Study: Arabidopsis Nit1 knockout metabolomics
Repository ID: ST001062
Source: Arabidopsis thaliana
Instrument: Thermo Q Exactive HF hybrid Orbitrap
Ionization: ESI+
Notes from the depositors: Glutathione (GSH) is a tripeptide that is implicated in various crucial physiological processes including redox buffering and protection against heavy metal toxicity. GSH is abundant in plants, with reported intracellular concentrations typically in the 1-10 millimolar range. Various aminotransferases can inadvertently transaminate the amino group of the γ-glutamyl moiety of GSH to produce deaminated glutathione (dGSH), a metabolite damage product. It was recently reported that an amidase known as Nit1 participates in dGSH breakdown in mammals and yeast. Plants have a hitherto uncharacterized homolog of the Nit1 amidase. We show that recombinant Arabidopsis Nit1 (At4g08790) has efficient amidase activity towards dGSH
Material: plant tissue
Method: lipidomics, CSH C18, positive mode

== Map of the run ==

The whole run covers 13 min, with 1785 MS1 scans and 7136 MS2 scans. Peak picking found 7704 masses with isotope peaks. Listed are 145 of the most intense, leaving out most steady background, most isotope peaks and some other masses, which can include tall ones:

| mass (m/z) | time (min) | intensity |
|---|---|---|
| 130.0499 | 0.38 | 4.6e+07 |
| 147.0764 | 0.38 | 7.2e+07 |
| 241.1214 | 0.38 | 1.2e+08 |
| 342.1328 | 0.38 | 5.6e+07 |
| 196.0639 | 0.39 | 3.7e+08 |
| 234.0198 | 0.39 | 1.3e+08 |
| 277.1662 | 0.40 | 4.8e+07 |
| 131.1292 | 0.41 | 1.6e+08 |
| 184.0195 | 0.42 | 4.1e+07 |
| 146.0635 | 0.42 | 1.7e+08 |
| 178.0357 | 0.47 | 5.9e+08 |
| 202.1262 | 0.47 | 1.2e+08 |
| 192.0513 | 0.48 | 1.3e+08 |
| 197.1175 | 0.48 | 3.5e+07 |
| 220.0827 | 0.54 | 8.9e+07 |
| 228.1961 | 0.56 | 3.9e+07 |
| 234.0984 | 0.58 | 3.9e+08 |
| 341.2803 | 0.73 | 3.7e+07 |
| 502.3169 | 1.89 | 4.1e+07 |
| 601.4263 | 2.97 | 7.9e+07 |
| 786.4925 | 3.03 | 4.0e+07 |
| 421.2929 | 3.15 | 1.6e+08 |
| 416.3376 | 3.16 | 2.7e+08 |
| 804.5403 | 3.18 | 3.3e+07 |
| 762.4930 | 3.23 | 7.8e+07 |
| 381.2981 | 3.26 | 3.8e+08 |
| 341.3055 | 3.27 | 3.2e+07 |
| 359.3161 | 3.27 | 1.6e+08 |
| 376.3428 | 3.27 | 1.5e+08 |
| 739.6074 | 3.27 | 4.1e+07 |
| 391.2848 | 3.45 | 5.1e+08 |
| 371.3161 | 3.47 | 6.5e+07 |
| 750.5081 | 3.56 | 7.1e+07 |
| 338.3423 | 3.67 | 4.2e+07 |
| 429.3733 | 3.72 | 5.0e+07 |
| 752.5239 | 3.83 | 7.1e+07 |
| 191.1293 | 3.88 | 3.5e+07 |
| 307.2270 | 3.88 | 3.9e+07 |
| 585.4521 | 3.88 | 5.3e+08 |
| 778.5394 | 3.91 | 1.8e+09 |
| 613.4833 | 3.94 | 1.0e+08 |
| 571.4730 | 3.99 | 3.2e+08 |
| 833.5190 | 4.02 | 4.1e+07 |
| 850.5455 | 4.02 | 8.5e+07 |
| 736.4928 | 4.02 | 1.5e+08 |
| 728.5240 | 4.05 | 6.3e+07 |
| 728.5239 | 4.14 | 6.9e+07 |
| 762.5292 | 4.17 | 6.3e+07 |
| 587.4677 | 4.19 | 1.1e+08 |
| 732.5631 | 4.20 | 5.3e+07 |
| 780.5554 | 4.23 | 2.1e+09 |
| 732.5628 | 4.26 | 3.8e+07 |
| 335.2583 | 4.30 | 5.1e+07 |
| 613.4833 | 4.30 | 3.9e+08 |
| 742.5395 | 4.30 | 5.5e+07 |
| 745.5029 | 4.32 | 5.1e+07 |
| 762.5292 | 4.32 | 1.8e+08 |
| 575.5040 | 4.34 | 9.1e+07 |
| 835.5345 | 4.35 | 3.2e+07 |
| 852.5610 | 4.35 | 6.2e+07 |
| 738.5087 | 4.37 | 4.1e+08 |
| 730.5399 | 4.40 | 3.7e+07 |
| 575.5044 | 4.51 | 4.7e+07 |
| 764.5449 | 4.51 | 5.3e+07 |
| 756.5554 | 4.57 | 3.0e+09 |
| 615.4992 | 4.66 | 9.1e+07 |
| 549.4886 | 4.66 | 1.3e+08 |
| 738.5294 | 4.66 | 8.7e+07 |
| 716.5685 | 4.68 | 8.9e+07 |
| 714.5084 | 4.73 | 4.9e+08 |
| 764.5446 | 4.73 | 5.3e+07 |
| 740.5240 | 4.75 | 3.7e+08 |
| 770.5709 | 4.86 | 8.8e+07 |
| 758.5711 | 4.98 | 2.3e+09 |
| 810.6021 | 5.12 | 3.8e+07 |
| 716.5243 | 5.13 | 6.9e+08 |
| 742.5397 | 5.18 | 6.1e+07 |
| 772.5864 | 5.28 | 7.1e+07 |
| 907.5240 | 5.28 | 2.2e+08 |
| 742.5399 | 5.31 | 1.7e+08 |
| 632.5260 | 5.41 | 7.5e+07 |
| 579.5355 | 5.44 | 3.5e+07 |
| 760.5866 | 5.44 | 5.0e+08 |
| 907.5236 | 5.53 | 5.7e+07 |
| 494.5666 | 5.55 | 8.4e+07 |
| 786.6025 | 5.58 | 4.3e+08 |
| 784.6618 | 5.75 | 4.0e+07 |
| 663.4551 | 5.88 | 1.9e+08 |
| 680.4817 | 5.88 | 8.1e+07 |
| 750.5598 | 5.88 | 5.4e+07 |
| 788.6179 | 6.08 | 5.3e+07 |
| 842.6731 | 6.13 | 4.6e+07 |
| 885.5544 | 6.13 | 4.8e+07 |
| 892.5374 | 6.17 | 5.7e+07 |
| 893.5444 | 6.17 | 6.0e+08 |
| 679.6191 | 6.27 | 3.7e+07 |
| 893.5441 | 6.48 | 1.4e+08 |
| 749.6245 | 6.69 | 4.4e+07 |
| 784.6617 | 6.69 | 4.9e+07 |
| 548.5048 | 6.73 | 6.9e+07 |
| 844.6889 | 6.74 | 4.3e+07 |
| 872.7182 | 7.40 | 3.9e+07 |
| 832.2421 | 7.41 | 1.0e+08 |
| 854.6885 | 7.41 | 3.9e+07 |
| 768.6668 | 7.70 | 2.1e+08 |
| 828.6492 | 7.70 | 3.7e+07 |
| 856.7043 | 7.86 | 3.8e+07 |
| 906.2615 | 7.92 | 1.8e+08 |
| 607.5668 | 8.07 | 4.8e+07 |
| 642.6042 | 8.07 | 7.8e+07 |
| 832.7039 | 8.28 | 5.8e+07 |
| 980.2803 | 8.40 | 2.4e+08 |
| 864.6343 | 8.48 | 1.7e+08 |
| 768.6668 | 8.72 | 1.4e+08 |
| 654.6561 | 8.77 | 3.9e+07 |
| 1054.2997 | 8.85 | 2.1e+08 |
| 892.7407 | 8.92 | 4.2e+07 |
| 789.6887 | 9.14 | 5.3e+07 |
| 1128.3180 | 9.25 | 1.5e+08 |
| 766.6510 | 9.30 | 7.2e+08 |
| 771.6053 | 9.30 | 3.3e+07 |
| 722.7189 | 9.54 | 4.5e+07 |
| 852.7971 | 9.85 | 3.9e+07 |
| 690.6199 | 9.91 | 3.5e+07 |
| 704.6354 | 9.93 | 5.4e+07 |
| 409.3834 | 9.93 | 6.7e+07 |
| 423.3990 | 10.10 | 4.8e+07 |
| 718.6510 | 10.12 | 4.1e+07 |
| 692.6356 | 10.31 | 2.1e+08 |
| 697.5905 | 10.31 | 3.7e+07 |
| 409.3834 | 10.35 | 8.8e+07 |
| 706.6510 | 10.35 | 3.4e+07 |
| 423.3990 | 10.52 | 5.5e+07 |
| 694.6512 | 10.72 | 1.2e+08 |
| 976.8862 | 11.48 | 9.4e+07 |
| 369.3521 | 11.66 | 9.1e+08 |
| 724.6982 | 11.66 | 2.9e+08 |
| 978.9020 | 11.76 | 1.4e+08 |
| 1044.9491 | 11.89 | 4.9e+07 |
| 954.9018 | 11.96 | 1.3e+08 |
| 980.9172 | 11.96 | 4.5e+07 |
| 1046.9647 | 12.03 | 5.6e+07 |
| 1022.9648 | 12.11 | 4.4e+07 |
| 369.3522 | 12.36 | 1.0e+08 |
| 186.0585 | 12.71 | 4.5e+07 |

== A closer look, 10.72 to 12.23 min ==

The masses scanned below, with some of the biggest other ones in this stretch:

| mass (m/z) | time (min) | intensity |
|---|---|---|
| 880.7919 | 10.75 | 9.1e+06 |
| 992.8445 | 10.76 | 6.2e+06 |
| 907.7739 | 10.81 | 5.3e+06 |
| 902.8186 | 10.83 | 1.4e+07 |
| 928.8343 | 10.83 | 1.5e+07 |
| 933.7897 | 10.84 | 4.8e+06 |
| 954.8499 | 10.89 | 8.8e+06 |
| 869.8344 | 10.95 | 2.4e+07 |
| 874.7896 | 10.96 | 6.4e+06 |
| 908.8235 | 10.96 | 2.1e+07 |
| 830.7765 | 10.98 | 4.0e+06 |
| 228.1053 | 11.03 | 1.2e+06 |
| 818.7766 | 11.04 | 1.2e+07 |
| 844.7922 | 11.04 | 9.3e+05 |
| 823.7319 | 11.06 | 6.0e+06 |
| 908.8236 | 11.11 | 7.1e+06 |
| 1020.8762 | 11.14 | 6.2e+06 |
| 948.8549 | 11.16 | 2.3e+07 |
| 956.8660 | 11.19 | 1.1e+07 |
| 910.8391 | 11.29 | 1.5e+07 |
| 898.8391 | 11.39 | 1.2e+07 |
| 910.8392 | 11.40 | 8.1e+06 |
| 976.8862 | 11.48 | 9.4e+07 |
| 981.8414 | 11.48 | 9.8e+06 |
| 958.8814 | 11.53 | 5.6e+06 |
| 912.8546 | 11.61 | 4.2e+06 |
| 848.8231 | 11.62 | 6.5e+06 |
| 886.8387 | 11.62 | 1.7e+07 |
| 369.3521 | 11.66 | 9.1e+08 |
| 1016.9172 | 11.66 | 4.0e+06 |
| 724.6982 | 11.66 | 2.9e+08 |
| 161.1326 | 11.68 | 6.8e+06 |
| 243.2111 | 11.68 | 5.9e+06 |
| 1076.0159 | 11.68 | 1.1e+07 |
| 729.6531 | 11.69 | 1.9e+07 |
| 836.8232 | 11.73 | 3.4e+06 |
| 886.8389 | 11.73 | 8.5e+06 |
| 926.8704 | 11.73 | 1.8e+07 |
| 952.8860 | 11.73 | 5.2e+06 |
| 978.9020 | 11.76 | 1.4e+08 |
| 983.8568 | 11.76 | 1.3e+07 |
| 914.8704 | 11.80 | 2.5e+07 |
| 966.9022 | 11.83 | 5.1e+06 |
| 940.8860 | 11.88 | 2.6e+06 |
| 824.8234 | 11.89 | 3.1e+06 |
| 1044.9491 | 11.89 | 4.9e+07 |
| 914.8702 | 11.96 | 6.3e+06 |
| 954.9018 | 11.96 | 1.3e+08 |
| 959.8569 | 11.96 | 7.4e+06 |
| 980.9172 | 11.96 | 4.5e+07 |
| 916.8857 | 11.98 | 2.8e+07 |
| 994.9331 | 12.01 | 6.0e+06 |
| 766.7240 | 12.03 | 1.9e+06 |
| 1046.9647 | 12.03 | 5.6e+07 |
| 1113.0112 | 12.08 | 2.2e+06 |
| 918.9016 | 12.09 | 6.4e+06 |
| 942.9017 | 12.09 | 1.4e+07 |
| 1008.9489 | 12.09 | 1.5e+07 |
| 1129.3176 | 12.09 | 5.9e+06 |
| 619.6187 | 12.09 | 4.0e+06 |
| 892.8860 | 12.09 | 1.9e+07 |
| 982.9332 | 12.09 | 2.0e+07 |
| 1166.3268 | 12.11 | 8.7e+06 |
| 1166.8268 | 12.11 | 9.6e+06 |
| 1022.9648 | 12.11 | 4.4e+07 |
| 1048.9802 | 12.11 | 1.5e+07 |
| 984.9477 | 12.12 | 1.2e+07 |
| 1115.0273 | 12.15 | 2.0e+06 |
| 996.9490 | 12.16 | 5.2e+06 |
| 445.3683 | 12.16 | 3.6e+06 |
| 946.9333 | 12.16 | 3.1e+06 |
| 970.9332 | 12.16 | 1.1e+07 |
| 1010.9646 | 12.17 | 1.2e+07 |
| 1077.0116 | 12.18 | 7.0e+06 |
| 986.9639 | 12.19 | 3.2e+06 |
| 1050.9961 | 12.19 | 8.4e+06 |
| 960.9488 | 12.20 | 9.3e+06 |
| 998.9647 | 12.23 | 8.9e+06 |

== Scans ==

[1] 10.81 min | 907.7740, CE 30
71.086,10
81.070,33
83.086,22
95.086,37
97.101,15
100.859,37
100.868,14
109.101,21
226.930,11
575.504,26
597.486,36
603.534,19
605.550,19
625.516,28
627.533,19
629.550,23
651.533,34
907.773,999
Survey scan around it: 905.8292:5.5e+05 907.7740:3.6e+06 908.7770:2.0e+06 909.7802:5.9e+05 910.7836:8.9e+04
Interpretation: Best ion formula, uncertain: C57H104NaO6+.
Peaks: 71.086 C5H11+; 81.070 C6H9+; 83.086 C6H11+; 95.086 C7H11+; 97.101 C7H13+; 109.101 C8H13+; 575.504 C37H67O4+; 597.486 C37H66NaO4+; 627.533 C39H72NaO4+; 651.533 C41H72NaO4+; 907.773 C57H104NaO6+ (precursor)

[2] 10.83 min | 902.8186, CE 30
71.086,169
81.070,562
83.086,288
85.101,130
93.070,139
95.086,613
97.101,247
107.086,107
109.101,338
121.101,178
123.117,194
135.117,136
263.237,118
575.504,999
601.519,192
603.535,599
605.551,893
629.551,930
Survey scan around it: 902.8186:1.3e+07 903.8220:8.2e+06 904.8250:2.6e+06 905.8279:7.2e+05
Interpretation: [M+NH4]+ of TG 54:3, C57H104O6 (rule-based lipid annotation). Only the total of carbons and double bonds is known.
Peaks: 71.086 C5H11+; 81.070 C6H9+; 83.086 C6H11+; 85.101 C6H13+; 93.070 C7H9+; 95.086 C7H11+; 97.101 C7H13+; 107.086 C8H11+; 109.101 C8H13+; 123.117 C9H15+; 263.237 C18H31O+; 575.504 C37H67O4+; 601.519 C39H69O4+; 603.535 C39H71O4+; 605.551 C39H73O4+; 629.551 C41H73O4+

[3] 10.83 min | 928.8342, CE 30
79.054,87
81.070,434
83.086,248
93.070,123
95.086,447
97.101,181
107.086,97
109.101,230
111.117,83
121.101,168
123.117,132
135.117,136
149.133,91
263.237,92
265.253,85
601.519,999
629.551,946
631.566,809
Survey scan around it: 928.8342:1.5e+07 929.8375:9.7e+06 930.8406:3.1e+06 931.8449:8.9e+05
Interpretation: triacylglycerol; TG 56:4; C59H106O6; [M+NH4]+. Only the total of carbons and double bonds is known.
Peaks: 79.054 C6H7+; 81.070 C6H9+; 83.086 C6H11+; 93.070 C7H9+; 95.086 C7H11+; 97.101 C7H13+; 107.086 C8H11+; 109.101 C8H13+; 111.117 C8H15+; 123.117 C9H15+; 149.133 C11H17+; 263.237 C18H31O+; 265.253 C18H33O+; 601.519 C39H69O4+; 629.551 C41H73O4+; 631.566 C41H75O4+

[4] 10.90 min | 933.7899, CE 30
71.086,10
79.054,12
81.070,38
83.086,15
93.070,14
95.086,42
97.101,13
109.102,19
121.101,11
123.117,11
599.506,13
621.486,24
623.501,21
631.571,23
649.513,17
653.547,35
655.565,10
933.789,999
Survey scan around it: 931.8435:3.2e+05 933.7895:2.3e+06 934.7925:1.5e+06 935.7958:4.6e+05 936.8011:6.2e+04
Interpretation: Elutes with scan 3, and the two masses fit one molecule, C59H106O6, as [M+NH4]+ there and [M+Na]+ here. That would make the ion C59H106NaO6+.
Peaks: 71.086 C5H11+; 79.054 C6H7+; 81.070 C6H9+; 83.086 C6H11+; 93.070 C7H9+; 95.086 C7H11+; 97.101 C7H13+; 109.102 C8H13+; 123.117 C9H15+; 599.506 C39H67O4+; 621.486 C39H66NaO4+; 623.501 C39H68NaO4+; 655.565 C41H76NaO4+; 933.789 C59H106NaO6+ (precursor)

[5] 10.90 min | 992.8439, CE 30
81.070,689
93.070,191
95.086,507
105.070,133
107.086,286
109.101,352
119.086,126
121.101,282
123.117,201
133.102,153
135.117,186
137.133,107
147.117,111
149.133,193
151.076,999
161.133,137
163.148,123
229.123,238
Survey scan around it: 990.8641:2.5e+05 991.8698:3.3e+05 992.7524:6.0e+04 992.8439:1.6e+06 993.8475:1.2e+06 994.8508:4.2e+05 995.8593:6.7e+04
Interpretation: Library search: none. No confident formula. Fragments with one fitting formula: 163.148 C12H19+, 161.133 C12H17+, 151.076 C9H11O2+, 149.133 C11H17+, 147.117 C11H15+, 137.133 C10H17+, 133.102 C10H13+, 123.117 C9H15+, 119.086 C9H11+, 109.101 C8H13+, 107.086 C8H11+, 105.070 C8H9+, 95.086 C7H11+, 93.070 C7H9+, 81.070 C6H9+.

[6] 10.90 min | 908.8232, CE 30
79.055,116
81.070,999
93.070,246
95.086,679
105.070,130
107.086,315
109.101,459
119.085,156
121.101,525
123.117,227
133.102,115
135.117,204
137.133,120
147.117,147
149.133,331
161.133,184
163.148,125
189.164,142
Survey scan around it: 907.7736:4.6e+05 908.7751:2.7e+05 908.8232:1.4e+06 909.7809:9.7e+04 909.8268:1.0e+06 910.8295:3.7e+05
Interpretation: Ion C63H106NO2+, likely [M+NH4]+ of C63H102O2; structure open. (p = 0.72).
Possible structures for C63H102O2 [M+NH4]+ (probability): CCC=CCC=CCC=CCCCCCCCC(=O)OCC=C(C)CCC=C(C)CCC=C(C)CCC=C(C)CCC=C(C)CCC=C(C)CCC=C(C)CCC=C(C)CCC=C(C)C 10%; other 90%
Peaks: 79.055 C6H7+; 81.070 C6H9+; 93.070 C7H9+; 95.086 C7H11+; 105.070 C8H9+; 107.086 C8H11+; 109.101 C8H13+; 119.085 C9H11+; 123.117 C9H15+; 133.102 C10H13+; 137.133 C10H17+; 147.117 C11H15+; 149.133 C11H17+; 161.133 C12H17+; 163.148 C12H19+; 189.164 C14H21+

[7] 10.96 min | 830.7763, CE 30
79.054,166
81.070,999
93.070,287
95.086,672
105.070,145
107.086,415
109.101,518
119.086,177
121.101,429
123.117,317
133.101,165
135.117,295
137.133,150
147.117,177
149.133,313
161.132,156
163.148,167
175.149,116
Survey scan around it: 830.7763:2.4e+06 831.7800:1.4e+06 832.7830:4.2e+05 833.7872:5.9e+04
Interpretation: Ion C57H100NO2+, likely [M+NH4]+ of C57H96O2; structure open. (p = 0.74).
Peaks: 79.054 C6H7+; 81.070 C6H9+; 93.070 C7H9+; 95.086 C7H11+; 105.070 C8H9+; 107.086 C8H11+; 109.101 C8H13+; 119.086 C9H11+; 123.117 C9H15+; 133.101 C10H13+; 137.133 C10H17+; 147.117 C11H15+; 149.133 C11H17+; 161.132 C12H17+; 163.148 C12H19+; 175.149 C13H19+

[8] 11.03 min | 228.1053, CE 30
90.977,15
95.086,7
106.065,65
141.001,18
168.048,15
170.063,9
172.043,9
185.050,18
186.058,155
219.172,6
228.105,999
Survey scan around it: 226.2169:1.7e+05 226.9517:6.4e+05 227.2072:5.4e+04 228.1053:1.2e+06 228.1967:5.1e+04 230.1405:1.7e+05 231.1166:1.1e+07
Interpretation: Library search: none. Candidate ion formulas, none certain: C11H18NO2S+, score 0.76. The first would be C11H17NO2S as [M+H]+. If C11H18NO2S+: assigned product ions: 186.058 C8H12NO2S+, 172.043 C7H10NO2S+, 170.063 C8H12NOS+, 168.048 C8H10NOS+, 141.001 C6H5O2S+, 106.065 C7H8N+, 95.086 C7H11+. Neutral losses: C3H6 to 186.058.

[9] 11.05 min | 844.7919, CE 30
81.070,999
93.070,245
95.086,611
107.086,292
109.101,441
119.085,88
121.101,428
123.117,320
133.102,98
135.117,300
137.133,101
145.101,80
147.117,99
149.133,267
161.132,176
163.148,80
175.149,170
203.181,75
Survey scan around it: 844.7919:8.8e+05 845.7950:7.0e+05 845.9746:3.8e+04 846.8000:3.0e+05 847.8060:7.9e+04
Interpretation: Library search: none. No confident formula. Fragments with one fitting formula: 163.148 C12H19+, 161.132 C12H17+, 149.133 C11H17+, 147.117 C11H15+, 145.101 C11H13+, 137.133 C10H17+, 133.102 C10H13+, 123.117 C9H15+, 109.101 C8H13+, 107.086 C8H11+, 95.086 C7H11+, 93.070 C7H9+, 81.070 C6H9+.

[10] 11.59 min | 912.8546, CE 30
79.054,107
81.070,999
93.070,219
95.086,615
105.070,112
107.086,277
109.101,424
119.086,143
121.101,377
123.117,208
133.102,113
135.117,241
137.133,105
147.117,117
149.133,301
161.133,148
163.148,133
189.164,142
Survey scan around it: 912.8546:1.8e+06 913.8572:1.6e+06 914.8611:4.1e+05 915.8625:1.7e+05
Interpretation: Best ion formula, uncertain: C63H110NO2+. (p = 0.58).
Possible structures for C63H106O2 [M+NH4]+ (probability): CCCCCCCCC=CCCCCCCCC(=O)OCC=C(C)CCC=C(C)CCC=C(C)CCC=C(C)CCC=C(C)CCC=C(C)CCC=C(C)CCC=C(C)CCC=C(C)C 37%; other 63%
Peaks: 79.054 C6H7+; 81.070 C6H9+; 93.070 C7H9+; 95.086 C7H11+; 105.070 C8H9+; 107.086 C8H11+; 109.101 C8H13+; 119.086 C9H11+; 123.117 C9H15+; 133.102 C10H13+; 137.133 C10H17+; 147.117 C11H15+; 149.133 C11H17+; 161.133 C12H17+; 163.148 C12H19+; 189.164 C14H21+

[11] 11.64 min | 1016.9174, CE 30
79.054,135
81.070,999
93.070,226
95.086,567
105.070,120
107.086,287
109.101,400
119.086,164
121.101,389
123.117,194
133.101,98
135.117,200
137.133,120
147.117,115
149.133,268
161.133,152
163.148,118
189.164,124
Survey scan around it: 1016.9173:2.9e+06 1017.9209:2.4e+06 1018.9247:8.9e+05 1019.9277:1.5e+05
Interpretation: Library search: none. No confident formula. Fragments with one fitting formula: 163.148 C12H19+, 161.133 C12H17+, 149.133 C11H17+, 147.117 C11H15+, 137.133 C10H17+, 133.101 C10H13+, 123.117 C9H15+, 119.086 C9H11+, 109.101 C8H13+, 107.086 C8H11+, 105.070 C8H9+, 95.086 C7H11+, 93.070 C7H9+, 81.070 C6H9+, 79.054 C6H7+.

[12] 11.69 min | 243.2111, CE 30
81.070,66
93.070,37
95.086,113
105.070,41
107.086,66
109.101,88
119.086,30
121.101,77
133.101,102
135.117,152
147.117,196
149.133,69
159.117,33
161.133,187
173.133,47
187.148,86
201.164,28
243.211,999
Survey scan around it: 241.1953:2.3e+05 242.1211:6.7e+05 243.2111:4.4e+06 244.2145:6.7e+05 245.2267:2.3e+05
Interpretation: Composition C18H27+; not identified further. (p = 1.00).
Peaks: 81.070 C6H9+; 93.070 C7H9+; 95.086 C7H11+; 105.070 C8H9+; 107.086 C8H11+; 109.101 C8H13+; 119.086 C9H11+; 133.101 C10H13+; 147.117 C11H15+ loss of C7H12; 149.133 C11H17+ loss of C7H10; 159.117 C12H15+ loss of C6H12; 161.133 C12H17+ loss of C6H10; 173.133 C13H17+ loss of C5H10; 187.148 C14H19+ loss of C4H8; 201.164 C15H21+ loss of C3H6; 243.211 C18H27+ (precursor)

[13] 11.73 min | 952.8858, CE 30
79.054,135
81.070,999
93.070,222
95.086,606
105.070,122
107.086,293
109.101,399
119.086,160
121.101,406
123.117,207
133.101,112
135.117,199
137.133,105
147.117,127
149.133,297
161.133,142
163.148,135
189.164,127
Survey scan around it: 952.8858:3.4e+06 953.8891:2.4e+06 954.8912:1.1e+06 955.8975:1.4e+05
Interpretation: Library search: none. No confident formula. Fragments with one fitting formula: 163.148 C12H19+, 161.133 C12H17+, 149.133 C11H17+, 147.117 C11H15+, 137.133 C10H17+, 133.101 C10H13+, 123.117 C9H15+, 119.086 C9H11+, 109.101 C8H13+, 107.086 C8H11+, 105.070 C8H9+, 95.086 C7H11+, 93.070 C7H9+, 81.070 C6H9+, 79.054 C6H7+.

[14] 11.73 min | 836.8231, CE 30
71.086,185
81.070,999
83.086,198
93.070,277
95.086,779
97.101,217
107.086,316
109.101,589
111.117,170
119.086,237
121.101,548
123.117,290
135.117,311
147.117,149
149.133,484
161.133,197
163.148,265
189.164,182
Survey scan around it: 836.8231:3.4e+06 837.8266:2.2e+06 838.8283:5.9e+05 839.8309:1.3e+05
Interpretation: Ion C57H106NO2+, likely [M+NH4]+ of C57H102O2; structure open. (p = 0.93).
Peaks: 71.086 C5H11+; 81.070 C6H9+; 83.086 C6H11+; 93.070 C7H9+; 95.086 C7H11+; 97.101 C7H13+; 107.086 C8H11+; 109.101 C8H13+; 111.117 C8H15+; 119.086 C9H11+; 123.117 C9H15+; 147.117 C11H15+; 149.133 C11H17+; 161.133 C12H17+; 163.148 C12H19+; 189.164 C14H21+

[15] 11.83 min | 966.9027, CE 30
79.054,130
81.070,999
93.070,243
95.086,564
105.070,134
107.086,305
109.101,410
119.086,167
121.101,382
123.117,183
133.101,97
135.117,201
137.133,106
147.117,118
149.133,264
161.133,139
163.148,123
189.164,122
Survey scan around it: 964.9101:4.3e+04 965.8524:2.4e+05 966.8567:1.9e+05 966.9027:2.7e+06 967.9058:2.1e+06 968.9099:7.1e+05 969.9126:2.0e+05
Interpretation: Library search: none. No confident formula. Fragments with one fitting formula: 163.148 C12H19+, 161.133 C12H17+, 149.133 C11H17+, 147.117 C11H15+, 137.133 C10H17+, 133.101 C10H13+, 123.117 C9H15+, 119.086 C9H11+, 109.101 C8H13+, 107.086 C8H11+, 105.070 C8H9+, 95.086 C7H11+, 93.070 C7H9+, 81.070 C6H9+, 79.054 C6H7+.

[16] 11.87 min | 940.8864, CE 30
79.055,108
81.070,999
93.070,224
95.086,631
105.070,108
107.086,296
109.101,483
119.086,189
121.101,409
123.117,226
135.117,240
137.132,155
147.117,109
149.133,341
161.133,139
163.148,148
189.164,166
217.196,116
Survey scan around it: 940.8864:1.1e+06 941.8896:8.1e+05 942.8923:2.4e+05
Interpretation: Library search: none. No confident formula. Fragments with one fitting formula: 163.148 C12H19+, 161.133 C12H17+, 149.133 C11H17+, 147.117 C11H15+, 137.132 C10H17+, 123.117 C9H15+, 119.086 C9H11+, 109.101 C8H13+, 107.086 C8H11+, 105.070 C8H9+, 95.086 C7H11+, 93.070 C7H9+, 81.070 C6H9+, 79.055 C6H7+.

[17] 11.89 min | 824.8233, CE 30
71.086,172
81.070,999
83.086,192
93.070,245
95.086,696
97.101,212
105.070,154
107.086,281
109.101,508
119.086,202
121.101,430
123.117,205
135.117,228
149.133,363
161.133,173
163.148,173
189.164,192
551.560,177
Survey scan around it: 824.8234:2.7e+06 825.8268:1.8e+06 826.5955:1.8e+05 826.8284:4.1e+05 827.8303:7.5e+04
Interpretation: Ion C56H106NO2+, likely [M+NH4]+ of C56H102O2; structure open. (p = 0.78).
Possible structures for C56H102O2 [M+NH4]+ (probability): CCCCCCCCCCCCCCCCCCCCCCCCCCCCC(=O)OC1CCC2(C)C(=CCC3C2CCC2(C)C(C(C)CCCC(C)C)CCC32)C1 7%; CCCCCCCCCCCCCCCCCCCCCCCCCCCC(=O)OC1CCC2(C)C(=CCC3C2CCC2(C)C(C(C)CCC(C)C(C)C)CCC32)C1 (in silico) 3%; CCCCCCCCCCCCCCCCCCCCCCCCCCC(=O)OC1CCC2(C)C(=CCC3C2CCC2(C)C(C(C)CCC(CC)C(C)C)CCC32)C1 (in silico) 3%; other 87%
Peaks: 71.086 C5H11+; 81.070 C6H9+; 83.086 C6H11+; 93.070 C7H9+; 95.086 C7H11+; 97.101 C7H13+; 105.070 C8H9+; 107.086 C8H11+; 109.101 C8H13+; 119.086 C9H11+; 123.117 C9H15+; 149.133 C11H17+; 161.133 C12H17+; 163.148 C12H19+; 189.164 C14H21+

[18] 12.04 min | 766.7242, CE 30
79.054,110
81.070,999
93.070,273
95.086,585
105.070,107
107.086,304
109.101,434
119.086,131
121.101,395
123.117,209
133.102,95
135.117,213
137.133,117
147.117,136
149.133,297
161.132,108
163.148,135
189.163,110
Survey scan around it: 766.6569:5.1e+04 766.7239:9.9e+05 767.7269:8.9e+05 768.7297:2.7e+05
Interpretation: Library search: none. No confident formula. Fragments with one fitting formula: 163.148 C12H19+, 161.132 C12H17+, 149.133 C11H17+, 147.117 C11H15+, 137.133 C10H17+, 133.102 C10H13+, 123.117 C9H15+, 119.086 C9H11+, 109.101 C8H13+, 107.086 C8H11+, 105.070 C8H9+, 95.086 C7H11+, 93.070 C7H9+, 81.070 C6H9+, 79.054 C6H7+.

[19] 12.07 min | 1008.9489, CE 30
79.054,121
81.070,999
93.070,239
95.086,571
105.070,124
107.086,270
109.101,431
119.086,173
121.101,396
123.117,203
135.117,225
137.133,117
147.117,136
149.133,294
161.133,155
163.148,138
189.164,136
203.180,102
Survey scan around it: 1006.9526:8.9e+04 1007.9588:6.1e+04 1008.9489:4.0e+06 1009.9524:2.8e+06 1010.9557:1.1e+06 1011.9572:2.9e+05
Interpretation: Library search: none. No confident formula. Fragments with one fitting formula: 163.148 C12H19+, 161.133 C12H17+, 149.133 C11H17+, 147.117 C11H15+, 137.133 C10H17+, 123.117 C9H15+, 119.086 C9H11+, 109.101 C8H13+, 107.086 C8H11+, 105.070 C8H9+, 95.086 C7H11+, 93.070 C7H9+, 81.070 C6H9+, 79.054 C6H7+.

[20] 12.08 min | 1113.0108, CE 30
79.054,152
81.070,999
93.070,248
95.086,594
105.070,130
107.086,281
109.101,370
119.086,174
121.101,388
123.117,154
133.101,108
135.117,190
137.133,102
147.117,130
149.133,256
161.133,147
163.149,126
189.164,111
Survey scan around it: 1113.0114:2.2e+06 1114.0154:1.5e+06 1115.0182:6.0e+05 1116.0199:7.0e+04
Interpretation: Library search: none. No confident formula. Fragments with one fitting formula: 163.149 C12H19+, 161.133 C12H17+, 149.133 C11H17+, 147.117 C11H15+, 137.133 C10H17+, 133.101 C10H13+, 123.117 C9H15+, 119.086 C9H11+, 109.101 C8H13+, 107.086 C8H11+, 105.070 C8H9+, 95.086 C7H11+, 93.070 C7H9+, 81.070 C6H9+, 79.054 C6H7+.

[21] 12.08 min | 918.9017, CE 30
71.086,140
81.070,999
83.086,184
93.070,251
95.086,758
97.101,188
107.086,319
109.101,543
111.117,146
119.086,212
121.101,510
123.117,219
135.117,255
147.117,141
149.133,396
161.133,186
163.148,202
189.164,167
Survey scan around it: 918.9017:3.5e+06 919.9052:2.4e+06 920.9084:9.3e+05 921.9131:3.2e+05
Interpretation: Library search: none. No confident formula. Fragments with one fitting formula: 163.148 C12H19+, 161.133 C12H17+, 149.133 C11H17+, 147.117 C11H15+, 123.117 C9H15+, 119.086 C9H11+, 111.117 C8H15+, 109.101 C8H13+, 107.086 C8H11+, 97.101 C7H13+, 95.086 C7H11+, 93.070 C7H9+, 83.086 C6H11+, 81.070 C6H9+, 71.086 C5H11+.

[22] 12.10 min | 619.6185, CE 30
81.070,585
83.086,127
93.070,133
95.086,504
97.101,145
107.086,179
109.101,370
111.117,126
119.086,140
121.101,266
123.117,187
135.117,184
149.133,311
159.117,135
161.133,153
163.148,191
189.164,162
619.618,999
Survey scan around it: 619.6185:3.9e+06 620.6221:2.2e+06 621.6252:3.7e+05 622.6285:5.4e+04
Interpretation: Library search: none. Candidate ion formulas, none certain: C45H79+, score 0.90. The first would be C45H78 as [M+H]+. If C45H79+: assigned ions: 189.164 C14H21+, 163.148 C12H19+, 161.133 C12H17+, 159.117 C12H15+, 149.133 C11H17+, 123.117 C9H15+, 119.086 C9H11+, 111.117 C8H15+, 109.101 C8H13+, 107.086 C8H11+, 97.101 C7H13+, 95.086 C7H11+, 93.070 C7H9+, 83.086 C6H11+, 81.070 C6H9+.

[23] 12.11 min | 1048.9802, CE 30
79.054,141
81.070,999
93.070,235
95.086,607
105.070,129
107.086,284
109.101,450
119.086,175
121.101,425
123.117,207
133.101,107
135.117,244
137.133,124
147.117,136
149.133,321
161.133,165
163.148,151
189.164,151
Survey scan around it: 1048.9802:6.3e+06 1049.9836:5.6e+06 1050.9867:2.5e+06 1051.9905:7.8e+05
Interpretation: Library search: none. No confident formula. Fragments with one fitting formula: 163.148 C12H19+, 161.133 C12H17+, 149.133 C11H17+, 147.117 C11H15+, 137.133 C10H17+, 133.101 C10H13+, 123.117 C9H15+, 119.086 C9H11+, 109.101 C8H13+, 107.086 C8H11+, 105.070 C8H9+, 95.086 C7H11+, 93.070 C7H9+, 81.070 C6H9+, 79.054 C6H7+.

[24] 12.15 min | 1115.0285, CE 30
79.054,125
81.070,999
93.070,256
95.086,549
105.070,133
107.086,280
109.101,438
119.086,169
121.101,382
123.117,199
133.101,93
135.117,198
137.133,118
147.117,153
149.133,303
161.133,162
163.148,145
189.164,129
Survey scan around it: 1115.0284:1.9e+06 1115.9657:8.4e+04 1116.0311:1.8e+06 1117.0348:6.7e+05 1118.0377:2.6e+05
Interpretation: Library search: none. No confident formula. Fragments with one fitting formula: 163.148 C12H19+, 161.133 C12H17+, 149.133 C11H17+, 147.117 C11H15+, 137.133 C10H17+, 133.101 C10H13+, 123.117 C9H15+, 119.086 C9H11+, 109.101 C8H13+, 107.086 C8H11+, 105.070 C8H9+, 95.086 C7H11+, 93.070 C7H9+, 81.070 C6H9+, 79.054 C6H7+.

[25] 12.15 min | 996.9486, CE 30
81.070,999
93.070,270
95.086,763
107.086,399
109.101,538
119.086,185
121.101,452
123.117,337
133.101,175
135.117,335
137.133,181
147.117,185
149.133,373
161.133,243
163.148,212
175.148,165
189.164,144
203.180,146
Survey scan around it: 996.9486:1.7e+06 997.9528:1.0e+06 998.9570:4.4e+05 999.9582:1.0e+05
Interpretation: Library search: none. No confident formula. Fragments with one fitting formula: 163.148 C12H19+, 161.133 C12H17+, 149.133 C11H17+, 147.117 C11H15+, 137.133 C10H17+, 133.101 C10H13+, 123.117 C9H15+, 119.086 C9H11+, 109.101 C8H13+, 107.086 C8H11+, 95.086 C7H11+, 93.070 C7H9+, 81.070 C6H9+.

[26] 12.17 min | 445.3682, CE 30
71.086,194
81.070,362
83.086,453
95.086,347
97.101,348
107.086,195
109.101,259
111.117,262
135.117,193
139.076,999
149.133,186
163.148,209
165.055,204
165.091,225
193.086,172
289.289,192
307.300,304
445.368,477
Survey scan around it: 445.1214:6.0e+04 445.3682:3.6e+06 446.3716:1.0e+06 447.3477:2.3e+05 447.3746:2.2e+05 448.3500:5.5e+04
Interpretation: Composition C29H49O3+; not identified further. (p = 0.98).
Peaks: 71.086 C5H11+; 81.070 C6H9+; 83.086 C6H11+; 95.086 C7H11+; 97.101 C7H13+; 107.086 C8H11+; 109.101 C8H13+; 111.117 C8H15+; 139.076 C8H11O2+; 149.133 C11H17+; 163.148 C12H19+; 165.055 C9H9O3+; 165.091 C10H13O2+; 193.086 C11H13O3+; 289.289 C21H37+; 307.300 C21H39O+; 445.368 C29H49O3+ (precursor)

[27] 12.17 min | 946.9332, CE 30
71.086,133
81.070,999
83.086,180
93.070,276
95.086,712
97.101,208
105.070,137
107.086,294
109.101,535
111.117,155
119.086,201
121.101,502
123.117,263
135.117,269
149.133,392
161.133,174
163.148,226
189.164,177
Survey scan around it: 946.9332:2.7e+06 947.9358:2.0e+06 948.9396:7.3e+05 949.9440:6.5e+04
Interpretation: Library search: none. No confident formula. Fragments with one fitting formula: 163.148 C12H19+, 161.133 C12H17+, 149.133 C11H17+, 123.117 C9H15+, 119.086 C9H11+, 111.117 C8H15+, 109.101 C8H13+, 107.086 C8H11+, 105.070 C8H9+, 97.101 C7H13+, 95.086 C7H11+, 93.070 C7H9+, 83.086 C6H11+, 81.070 C6H9+, 71.086 C5H11+.

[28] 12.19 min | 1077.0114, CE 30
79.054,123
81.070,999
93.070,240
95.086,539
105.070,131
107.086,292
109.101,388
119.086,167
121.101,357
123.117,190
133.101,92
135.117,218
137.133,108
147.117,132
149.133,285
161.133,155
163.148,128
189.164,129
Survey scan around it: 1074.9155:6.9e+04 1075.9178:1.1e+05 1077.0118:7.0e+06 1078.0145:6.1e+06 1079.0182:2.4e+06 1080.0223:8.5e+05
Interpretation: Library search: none. No confident formula. Fragments with one fitting formula: 163.148 C12H19+, 161.133 C12H17+, 149.133 C11H17+, 147.117 C11H15+, 137.133 C10H17+, 133.101 C10H13+, 123.117 C9H15+, 119.086 C9H11+, 109.101 C8H13+, 107.086 C8H11+, 105.070 C8H9+, 95.086 C7H11+, 93.070 C7H9+, 81.070 C6H9+, 79.054 C6H7+.

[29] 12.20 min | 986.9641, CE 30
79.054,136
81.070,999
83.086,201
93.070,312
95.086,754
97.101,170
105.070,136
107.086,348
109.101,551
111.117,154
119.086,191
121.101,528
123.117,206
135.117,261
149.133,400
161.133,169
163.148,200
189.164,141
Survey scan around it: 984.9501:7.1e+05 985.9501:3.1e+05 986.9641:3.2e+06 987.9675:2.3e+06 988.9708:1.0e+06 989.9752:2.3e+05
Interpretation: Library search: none. No confident formula. Fragments with one fitting formula: 163.148 C12H19+, 161.133 C12H17+, 149.133 C11H17+, 123.117 C9H15+, 119.086 C9H11+, 111.117 C8H15+, 109.101 C8H13+, 107.086 C8H11+, 105.070 C8H9+, 97.101 C7H13+, 95.086 C7H11+, 93.070 C7H9+, 83.086 C6H11+, 81.070 C6H9+, 79.054 C6H7+.

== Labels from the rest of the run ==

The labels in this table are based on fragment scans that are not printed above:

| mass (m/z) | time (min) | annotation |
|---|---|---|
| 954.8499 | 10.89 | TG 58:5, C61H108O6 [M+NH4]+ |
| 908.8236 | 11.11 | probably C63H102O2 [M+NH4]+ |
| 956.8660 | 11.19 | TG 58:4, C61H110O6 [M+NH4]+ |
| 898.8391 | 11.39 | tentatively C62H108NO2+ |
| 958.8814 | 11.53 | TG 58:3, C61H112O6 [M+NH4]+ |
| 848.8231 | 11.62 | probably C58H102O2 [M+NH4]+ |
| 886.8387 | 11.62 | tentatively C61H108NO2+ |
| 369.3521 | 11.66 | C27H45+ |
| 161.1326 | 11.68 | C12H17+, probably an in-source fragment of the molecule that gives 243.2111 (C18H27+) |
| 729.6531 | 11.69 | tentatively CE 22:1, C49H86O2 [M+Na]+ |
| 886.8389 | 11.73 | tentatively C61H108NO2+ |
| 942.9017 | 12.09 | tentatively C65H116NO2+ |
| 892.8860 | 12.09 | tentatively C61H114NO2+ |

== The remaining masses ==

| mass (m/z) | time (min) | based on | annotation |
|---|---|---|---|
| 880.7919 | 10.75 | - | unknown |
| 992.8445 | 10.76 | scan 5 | unknown |
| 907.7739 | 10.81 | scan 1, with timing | probably [M+Na]+ of the molecule that gives 902.8186 (TG 54:3) |
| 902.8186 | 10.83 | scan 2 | TG 54:3, C57H104O6 [M+NH4]+ |
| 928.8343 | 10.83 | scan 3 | TG 56:4, C59H106O6 [M+NH4]+ |
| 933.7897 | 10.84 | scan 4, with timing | probably [M+Na]+ of the molecule that gives 928.8343 (TG 56:4) |
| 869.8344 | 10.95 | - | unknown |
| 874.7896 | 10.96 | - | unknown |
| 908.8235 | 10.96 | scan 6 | probably C63H102O2 [M+NH4]+ |
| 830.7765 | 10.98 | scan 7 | probably C57H96O2 [M+NH4]+ |
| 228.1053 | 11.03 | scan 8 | unknown |
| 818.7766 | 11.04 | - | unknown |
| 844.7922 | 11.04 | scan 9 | unknown |
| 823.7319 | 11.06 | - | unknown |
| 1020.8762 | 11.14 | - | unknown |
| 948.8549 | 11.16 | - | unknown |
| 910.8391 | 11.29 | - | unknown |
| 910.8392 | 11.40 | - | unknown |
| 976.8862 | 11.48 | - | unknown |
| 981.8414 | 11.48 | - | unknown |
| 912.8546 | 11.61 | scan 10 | tentatively C63H110NO2+ |
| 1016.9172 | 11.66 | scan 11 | unknown |
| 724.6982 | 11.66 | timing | probably [M+NH4]+ of the molecule that gives 729.6531 (tentatively CE 22:1) |
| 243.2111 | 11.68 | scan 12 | C18H27+ |
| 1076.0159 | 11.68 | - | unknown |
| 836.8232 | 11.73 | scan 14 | probably C57H102O2 [M+NH4]+ |
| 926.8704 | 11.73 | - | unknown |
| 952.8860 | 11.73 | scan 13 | unknown |
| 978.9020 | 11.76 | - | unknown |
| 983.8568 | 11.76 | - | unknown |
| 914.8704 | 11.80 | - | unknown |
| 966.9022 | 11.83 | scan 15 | unknown |
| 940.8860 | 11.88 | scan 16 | unknown |
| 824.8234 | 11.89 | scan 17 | probably C56H102O2 [M+NH4]+ |
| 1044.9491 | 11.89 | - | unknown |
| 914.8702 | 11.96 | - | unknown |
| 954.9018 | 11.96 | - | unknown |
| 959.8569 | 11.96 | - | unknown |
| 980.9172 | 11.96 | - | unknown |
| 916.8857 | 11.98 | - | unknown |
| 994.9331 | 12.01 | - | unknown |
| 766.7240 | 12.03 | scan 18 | unknown |
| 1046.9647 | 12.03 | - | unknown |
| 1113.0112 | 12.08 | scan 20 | unknown |
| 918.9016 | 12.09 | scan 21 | unknown |
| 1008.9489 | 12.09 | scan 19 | unknown |
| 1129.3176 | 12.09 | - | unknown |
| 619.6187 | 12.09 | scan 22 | unknown |
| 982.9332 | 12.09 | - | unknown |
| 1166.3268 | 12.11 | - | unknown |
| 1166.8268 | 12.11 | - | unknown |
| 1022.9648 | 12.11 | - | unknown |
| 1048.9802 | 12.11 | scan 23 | unknown |
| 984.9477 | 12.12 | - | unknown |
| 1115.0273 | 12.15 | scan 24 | unknown |
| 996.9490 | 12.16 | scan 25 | unknown |
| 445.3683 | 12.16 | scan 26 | C29H49O3+ |
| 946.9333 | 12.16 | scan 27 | unknown |
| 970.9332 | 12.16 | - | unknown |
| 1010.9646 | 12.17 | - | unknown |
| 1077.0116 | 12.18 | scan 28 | unknown |
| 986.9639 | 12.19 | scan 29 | unknown |
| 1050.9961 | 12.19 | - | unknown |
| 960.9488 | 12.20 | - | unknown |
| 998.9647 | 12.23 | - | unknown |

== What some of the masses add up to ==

- At 10.83 min, 2 masses probably come from one molecule, TG 56:4 (C59H106O6): 928.8343 [M+NH4]+ and 933.7897 [M+Na]+.
- At 10.83 min, 2 masses probably come from one molecule, TG 54:3 (C57H104O6): 902.8186 [M+NH4]+ and 907.7739 [M+Na]+.
- At 11.69 min, 2 masses probably come from one molecule, tentatively CE 22:1 (C49H86O2): 729.6531 [M+Na]+ and 724.6982 [M+NH4]+.